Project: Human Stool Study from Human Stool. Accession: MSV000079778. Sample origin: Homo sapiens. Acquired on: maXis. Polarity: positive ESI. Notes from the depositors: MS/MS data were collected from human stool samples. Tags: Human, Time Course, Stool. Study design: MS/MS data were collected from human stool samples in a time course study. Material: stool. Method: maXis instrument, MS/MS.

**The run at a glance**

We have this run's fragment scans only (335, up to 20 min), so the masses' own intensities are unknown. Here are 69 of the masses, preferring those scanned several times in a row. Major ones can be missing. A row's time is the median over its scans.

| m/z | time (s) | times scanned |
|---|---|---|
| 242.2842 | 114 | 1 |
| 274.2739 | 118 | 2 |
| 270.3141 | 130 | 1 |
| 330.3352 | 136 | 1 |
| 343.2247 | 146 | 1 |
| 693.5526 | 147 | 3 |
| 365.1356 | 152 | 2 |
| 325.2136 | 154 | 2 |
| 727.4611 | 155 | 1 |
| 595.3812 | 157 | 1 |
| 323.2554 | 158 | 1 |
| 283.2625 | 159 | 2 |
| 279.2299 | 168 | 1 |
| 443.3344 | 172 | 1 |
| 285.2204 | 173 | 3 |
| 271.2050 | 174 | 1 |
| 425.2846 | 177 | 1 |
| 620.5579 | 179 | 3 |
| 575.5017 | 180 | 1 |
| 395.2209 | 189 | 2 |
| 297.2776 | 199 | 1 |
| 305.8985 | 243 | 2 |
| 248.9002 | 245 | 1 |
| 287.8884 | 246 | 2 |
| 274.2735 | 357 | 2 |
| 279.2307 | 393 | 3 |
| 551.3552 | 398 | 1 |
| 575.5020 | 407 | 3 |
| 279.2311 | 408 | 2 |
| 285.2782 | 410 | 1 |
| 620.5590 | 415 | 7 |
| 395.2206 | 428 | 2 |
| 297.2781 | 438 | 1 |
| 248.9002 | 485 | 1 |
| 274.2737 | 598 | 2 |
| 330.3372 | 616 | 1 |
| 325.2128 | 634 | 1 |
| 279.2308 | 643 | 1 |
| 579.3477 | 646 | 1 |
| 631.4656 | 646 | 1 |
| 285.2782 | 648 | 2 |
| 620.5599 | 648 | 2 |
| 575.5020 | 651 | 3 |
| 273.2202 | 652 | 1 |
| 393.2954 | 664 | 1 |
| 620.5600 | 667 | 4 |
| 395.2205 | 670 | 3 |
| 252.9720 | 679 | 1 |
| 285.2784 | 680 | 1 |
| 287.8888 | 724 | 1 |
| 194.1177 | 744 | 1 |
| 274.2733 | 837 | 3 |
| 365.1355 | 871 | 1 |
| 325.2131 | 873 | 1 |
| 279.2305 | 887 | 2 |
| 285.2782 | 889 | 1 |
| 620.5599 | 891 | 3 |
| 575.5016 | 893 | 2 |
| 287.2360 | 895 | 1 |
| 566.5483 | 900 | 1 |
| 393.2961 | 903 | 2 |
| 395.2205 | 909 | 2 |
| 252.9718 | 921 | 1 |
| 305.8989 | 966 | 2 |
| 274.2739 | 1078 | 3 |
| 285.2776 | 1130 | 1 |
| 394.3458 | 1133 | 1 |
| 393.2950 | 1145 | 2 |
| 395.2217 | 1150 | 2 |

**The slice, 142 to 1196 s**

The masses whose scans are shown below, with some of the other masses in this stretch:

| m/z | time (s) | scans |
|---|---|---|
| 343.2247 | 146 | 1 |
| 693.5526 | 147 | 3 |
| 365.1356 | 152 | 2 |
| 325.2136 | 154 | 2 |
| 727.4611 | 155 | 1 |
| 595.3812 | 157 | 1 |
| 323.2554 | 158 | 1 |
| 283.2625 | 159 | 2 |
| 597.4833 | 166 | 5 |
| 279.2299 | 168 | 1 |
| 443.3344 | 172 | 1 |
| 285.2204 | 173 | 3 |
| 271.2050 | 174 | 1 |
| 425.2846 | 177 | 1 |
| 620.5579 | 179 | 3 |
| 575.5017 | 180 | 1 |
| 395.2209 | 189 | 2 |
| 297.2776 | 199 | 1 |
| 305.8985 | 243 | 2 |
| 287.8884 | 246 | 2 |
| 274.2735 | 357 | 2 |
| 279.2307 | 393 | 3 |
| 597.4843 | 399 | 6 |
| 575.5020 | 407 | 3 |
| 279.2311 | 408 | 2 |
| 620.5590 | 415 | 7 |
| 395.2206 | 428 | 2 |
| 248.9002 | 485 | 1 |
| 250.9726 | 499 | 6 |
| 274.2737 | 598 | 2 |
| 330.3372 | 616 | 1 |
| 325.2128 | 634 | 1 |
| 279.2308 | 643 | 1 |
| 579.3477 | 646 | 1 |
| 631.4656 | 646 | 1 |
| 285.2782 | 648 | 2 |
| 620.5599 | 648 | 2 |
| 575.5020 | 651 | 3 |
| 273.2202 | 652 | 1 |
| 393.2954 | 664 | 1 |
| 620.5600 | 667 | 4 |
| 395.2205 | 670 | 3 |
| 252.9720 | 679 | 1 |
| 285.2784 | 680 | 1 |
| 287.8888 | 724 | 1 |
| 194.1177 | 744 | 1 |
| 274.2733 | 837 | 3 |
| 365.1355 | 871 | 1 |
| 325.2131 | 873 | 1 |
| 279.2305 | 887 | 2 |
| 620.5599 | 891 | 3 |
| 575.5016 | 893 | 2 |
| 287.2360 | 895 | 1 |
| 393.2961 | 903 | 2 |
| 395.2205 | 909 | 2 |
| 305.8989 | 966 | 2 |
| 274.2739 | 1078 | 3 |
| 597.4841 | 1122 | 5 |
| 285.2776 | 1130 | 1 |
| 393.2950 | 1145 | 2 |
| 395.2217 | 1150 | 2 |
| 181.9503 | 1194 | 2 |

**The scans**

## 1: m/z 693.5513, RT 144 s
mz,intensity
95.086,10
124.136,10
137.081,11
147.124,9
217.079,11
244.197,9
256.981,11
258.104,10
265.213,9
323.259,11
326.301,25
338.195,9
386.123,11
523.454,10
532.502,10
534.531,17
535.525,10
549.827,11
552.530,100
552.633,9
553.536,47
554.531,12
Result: Losses from the precursor: C2H8NO4P to 552.530. Fragments with one fitting formula: 147.124 C5H15N4O+, 95.086 C7H11+. No confident formula. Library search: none.

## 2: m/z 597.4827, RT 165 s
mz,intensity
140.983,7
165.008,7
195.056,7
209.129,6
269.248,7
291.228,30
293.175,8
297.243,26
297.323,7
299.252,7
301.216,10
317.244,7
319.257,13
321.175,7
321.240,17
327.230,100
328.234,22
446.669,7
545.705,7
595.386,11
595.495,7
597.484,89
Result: Formula candidates: C34H65N2O6+, score 0.12. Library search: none.

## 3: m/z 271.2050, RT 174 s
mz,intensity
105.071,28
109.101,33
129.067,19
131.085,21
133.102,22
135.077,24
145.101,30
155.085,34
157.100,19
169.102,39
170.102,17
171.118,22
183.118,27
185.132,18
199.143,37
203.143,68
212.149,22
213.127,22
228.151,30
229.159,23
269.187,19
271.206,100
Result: Losses from the precursor: C3H6 to 229.159, C5H8 to 203.143. No confident formula. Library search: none.

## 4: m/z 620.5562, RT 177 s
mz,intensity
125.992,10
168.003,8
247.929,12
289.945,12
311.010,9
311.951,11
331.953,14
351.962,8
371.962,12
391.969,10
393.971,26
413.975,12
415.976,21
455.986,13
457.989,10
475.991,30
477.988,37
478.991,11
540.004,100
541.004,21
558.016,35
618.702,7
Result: Reads as inorganic or metal-containing ion. Estimated probability 0.80.

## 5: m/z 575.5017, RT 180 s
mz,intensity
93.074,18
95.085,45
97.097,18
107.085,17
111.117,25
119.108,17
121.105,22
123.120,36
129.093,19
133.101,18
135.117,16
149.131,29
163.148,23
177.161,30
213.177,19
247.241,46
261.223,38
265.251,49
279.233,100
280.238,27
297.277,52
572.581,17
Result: Formula candidates: C37H67O4+, score 0.60. Top candidate: [M+H]+ of C37H66O4. Under C37H67O4+: fragment formulas: 297.277 C19H37O2+, 279.233 C18H31O2+, 265.251 C18H33O+, 261.223 C18H29O+, 247.241 C18H31+, 163.148 C12H19+, 149.131 C11H17+, 135.117 C10H15+, 133.101 C10H13+, 129.093 C7H13O2+, 119.108 C6H15O2+, 111.117 C8H15+, 107.085 C8H11+, 95.085 C7H11+. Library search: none.

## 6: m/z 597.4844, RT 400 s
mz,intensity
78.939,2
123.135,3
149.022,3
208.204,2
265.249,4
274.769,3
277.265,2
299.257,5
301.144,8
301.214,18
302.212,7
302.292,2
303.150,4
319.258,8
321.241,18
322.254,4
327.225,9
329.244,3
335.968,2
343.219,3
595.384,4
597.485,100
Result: Formula candidates: C34H65N2O6+, score 0.11. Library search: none.

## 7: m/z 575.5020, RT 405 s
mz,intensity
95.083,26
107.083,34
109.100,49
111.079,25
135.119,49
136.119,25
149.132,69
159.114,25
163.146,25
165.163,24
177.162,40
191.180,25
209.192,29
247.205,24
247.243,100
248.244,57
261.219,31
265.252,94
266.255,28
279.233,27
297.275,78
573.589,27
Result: Tentative composition C37H67O4+. Estimated probability 0.51.
Peak formulas, by exact mass:
109.100: C8H13+
111.079: C7H11O+
149.132: C11H17+
163.146: C12H19+
165.163: C12H21+
177.162: C13H21+
191.180: C14H23+
209.192: C14H25O+
247.205: C17H27O+
247.243: C18H31+
261.219: C18H29O+
265.252: C18H33O+
279.233: C18H31O2+

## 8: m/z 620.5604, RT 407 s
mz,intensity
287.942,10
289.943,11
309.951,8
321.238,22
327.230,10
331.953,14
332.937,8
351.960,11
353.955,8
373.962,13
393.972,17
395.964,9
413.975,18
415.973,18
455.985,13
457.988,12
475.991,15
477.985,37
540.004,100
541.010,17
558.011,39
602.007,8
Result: Reads as inorganic or metal-containing ion. Estimated probability 0.80.

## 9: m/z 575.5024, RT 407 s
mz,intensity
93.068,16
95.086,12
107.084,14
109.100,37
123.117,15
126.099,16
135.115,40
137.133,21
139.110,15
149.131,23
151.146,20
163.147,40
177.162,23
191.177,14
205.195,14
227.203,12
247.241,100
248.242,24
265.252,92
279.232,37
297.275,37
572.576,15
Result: Fragments with one fitting formula: 95.086 C7H11+. No confident formula. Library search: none.

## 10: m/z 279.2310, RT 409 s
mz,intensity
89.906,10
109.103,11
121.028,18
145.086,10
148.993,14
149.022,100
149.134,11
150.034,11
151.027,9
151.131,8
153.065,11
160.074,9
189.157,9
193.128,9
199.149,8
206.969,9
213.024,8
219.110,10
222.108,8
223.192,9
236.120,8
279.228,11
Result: Tentative composition C18H31O2+. Much of the strong signal is not assigned to this ion.

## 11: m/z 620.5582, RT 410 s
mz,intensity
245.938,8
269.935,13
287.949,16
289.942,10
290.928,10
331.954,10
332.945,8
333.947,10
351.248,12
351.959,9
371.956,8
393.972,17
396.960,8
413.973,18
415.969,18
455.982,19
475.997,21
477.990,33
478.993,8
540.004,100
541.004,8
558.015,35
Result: Reads as inorganic or metal-containing ion. Estimated probability 0.80.

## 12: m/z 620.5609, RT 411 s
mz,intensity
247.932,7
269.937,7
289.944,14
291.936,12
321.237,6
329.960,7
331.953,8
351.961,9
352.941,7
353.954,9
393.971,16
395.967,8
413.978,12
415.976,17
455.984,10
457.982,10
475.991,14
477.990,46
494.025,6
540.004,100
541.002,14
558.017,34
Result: Reads as inorganic or metal-containing ion. Estimated probability 0.80.

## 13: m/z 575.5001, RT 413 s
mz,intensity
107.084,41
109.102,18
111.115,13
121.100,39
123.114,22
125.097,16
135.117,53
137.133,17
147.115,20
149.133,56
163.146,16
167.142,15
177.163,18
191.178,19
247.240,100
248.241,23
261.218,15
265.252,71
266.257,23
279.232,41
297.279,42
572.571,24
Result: Formula candidates: C37H67O4+, score 0.65. Top candidate: [M+H]+ of C37H66O4. Under C37H67O4+: fragment formulas: 297.279 C19H37O2+, 279.232 C18H31O2+, 265.252 C18H33O+, 247.240 C18H31+, 191.178 C14H23+, 177.163 C13H21+, 167.142 C11H19O+, 163.146 C12H19+, 149.133 C11H17+, 147.115 C11H15+, 137.133 C10H17+, 135.117 C10H15+, 125.097 C8H13O+, 121.100 C9H13+, 111.115 C8H15+, 109.102 C8H13+, 107.084 C8H11+. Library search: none.

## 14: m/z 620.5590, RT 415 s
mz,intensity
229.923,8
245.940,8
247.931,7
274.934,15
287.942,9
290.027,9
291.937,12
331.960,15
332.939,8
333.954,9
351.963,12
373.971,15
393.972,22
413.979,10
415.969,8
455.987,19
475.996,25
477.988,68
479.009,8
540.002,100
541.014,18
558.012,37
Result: Reads as inorganic or metal-containing ion. Estimated probability 0.80.

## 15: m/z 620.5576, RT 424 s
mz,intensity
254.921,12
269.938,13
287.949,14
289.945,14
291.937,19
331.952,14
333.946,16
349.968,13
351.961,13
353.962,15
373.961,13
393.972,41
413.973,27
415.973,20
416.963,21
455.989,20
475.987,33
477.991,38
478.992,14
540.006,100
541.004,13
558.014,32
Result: Reads as inorganic or metal-containing ion. Estimated probability 0.80.

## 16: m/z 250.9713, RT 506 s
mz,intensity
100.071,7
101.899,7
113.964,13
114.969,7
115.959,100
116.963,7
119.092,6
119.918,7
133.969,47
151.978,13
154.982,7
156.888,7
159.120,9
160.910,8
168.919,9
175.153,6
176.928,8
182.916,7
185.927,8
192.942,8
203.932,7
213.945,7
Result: Formula candidates: C3H9O9P2+, score 0.15. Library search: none.

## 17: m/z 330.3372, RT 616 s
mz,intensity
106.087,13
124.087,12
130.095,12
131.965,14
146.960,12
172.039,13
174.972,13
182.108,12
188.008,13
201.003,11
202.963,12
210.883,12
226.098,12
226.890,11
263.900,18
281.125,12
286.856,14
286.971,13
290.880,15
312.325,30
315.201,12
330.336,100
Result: Tentative composition C20H44NO2+. Much of the strong signal is not assigned to this ion.

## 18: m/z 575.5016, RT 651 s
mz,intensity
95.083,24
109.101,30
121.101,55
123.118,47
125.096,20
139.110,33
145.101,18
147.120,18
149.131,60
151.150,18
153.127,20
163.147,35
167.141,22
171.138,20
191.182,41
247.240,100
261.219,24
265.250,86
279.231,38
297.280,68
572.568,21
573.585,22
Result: Fragments with one fitting formula: 151.150 C11H19+, 123.118 C9H15+. No confident formula. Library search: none.

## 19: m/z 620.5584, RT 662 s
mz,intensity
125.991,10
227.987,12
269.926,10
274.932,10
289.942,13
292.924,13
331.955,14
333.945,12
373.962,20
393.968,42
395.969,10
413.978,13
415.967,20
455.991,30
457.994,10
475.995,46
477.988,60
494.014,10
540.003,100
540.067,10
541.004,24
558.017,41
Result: Reads as inorganic or metal-containing ion. Estimated probability 0.80.

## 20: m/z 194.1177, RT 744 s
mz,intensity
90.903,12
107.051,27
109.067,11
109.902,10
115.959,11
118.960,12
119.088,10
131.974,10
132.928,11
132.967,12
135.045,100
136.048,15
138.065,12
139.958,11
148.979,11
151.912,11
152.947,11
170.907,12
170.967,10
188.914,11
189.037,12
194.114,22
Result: Tentative composition C11H16NO2+. Much of the strong signal is not assigned to this ion.

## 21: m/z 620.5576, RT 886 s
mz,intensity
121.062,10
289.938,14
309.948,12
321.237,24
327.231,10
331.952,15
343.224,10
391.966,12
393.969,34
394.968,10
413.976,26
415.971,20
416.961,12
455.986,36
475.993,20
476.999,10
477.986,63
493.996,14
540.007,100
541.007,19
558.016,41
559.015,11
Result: Reads as inorganic or metal-containing ion. Estimated probability 0.80.

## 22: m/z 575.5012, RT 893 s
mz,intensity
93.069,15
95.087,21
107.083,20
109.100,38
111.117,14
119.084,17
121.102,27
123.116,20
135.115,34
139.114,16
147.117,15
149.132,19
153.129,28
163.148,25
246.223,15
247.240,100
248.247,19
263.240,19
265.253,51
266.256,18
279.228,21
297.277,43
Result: Fragments with one fitting formula: 139.114 C9H15O+, 121.102 C9H13+, 111.117 C8H15+, 95.087 C7H11+. No confident formula. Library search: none.

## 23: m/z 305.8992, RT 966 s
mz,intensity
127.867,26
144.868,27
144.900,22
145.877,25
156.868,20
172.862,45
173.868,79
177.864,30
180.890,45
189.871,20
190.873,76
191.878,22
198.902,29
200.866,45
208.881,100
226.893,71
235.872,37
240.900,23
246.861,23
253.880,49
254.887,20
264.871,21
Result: Reads as inorganic or metal-containing ion. Estimated probability 0.80.

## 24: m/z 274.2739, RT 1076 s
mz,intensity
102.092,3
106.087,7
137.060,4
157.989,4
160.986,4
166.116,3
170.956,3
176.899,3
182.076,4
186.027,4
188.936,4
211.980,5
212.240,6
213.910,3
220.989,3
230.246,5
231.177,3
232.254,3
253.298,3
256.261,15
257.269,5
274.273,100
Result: Tentative composition C16H36NO2+.

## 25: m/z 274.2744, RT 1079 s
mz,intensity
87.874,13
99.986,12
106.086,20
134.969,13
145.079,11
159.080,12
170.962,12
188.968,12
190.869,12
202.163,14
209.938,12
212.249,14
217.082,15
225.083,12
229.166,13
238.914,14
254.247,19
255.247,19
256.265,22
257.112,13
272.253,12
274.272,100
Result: Tentative composition C16H36NO2+. Much of the strong signal is not assigned to this ion.

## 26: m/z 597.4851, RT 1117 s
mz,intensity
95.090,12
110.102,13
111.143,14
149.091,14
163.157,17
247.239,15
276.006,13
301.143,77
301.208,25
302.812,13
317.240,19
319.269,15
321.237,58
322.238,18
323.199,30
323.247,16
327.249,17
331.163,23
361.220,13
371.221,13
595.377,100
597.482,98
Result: Fragments with one fitting formula: 163.157 C6H19N4O+, 149.091 C5H13N2O3+. No confident formula. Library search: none.

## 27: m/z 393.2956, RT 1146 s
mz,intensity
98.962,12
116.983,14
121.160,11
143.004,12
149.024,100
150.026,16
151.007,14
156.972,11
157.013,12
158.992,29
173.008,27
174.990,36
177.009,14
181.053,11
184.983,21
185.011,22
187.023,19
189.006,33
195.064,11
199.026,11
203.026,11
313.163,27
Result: No confident formula. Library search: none.

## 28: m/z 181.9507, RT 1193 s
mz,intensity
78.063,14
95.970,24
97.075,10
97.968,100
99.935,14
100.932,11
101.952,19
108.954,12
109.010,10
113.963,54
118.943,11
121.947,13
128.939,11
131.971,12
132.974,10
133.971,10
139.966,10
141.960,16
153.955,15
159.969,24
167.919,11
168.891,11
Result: Reads as inorganic or metal-containing ion. This scan alone may not settle the call. Estimated probability 0.78.

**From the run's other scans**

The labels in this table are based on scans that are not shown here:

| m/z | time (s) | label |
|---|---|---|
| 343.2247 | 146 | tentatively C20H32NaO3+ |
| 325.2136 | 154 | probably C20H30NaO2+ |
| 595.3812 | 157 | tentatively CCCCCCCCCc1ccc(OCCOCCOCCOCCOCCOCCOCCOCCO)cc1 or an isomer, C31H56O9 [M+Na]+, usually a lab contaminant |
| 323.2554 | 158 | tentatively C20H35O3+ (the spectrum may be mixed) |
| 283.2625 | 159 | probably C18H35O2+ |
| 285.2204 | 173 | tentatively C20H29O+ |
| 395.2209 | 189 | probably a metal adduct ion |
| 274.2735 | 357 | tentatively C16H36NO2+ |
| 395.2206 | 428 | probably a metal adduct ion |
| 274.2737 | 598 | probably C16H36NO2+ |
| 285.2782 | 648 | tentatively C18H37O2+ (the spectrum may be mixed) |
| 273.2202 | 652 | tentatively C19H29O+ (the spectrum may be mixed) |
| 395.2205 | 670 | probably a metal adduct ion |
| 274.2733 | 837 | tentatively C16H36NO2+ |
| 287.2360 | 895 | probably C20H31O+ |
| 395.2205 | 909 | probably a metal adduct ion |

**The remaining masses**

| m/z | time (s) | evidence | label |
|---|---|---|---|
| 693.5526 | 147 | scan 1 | not assigned |
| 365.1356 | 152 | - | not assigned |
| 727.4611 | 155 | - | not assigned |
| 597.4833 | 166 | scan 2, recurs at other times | not assigned (perhaps background, or a peak's tail) |
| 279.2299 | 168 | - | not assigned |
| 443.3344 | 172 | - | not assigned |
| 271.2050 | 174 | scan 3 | not assigned |
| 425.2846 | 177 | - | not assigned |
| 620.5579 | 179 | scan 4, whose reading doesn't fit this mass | not assigned |
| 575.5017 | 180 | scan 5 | not assigned |
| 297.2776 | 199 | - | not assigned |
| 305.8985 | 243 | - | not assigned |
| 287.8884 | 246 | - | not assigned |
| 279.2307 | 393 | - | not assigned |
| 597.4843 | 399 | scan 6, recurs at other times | not assigned (perhaps background, or a peak's tail) |
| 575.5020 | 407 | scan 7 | tentatively C37H67O4+ |
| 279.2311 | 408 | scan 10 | tentatively C18H31O2+ (the spectrum may be mixed) |
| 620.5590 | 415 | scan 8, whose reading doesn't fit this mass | not assigned |
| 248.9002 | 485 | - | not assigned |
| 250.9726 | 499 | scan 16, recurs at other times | not assigned (perhaps background, or a peak's tail) |
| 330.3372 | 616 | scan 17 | tentatively C20H44NO2+ (the spectrum may be mixed) |
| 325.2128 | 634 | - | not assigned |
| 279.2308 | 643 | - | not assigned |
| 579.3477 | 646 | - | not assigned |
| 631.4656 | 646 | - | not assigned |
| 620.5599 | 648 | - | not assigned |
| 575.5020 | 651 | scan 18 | not assigned |
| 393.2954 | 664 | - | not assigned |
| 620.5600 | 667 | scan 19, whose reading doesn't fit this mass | not assigned |
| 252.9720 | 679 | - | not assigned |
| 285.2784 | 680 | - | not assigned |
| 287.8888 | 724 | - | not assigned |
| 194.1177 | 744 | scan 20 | tentatively C11H16NO2+ (the spectrum may be mixed) |
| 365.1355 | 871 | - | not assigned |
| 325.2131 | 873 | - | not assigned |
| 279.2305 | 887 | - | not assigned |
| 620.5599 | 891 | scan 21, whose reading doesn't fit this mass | not assigned |
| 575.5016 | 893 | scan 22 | not assigned |
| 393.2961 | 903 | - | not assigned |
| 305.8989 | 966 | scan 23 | probably an inorganic or metal-containing ion |
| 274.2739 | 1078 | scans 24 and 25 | tentatively C16H36NO2+ |
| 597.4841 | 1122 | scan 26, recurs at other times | not assigned (perhaps background, or a peak's tail) |
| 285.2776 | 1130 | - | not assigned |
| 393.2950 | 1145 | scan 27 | not assigned |
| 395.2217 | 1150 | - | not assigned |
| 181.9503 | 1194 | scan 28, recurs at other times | probably an inorganic or metal-containing ion (perhaps background, or a peak's tail) |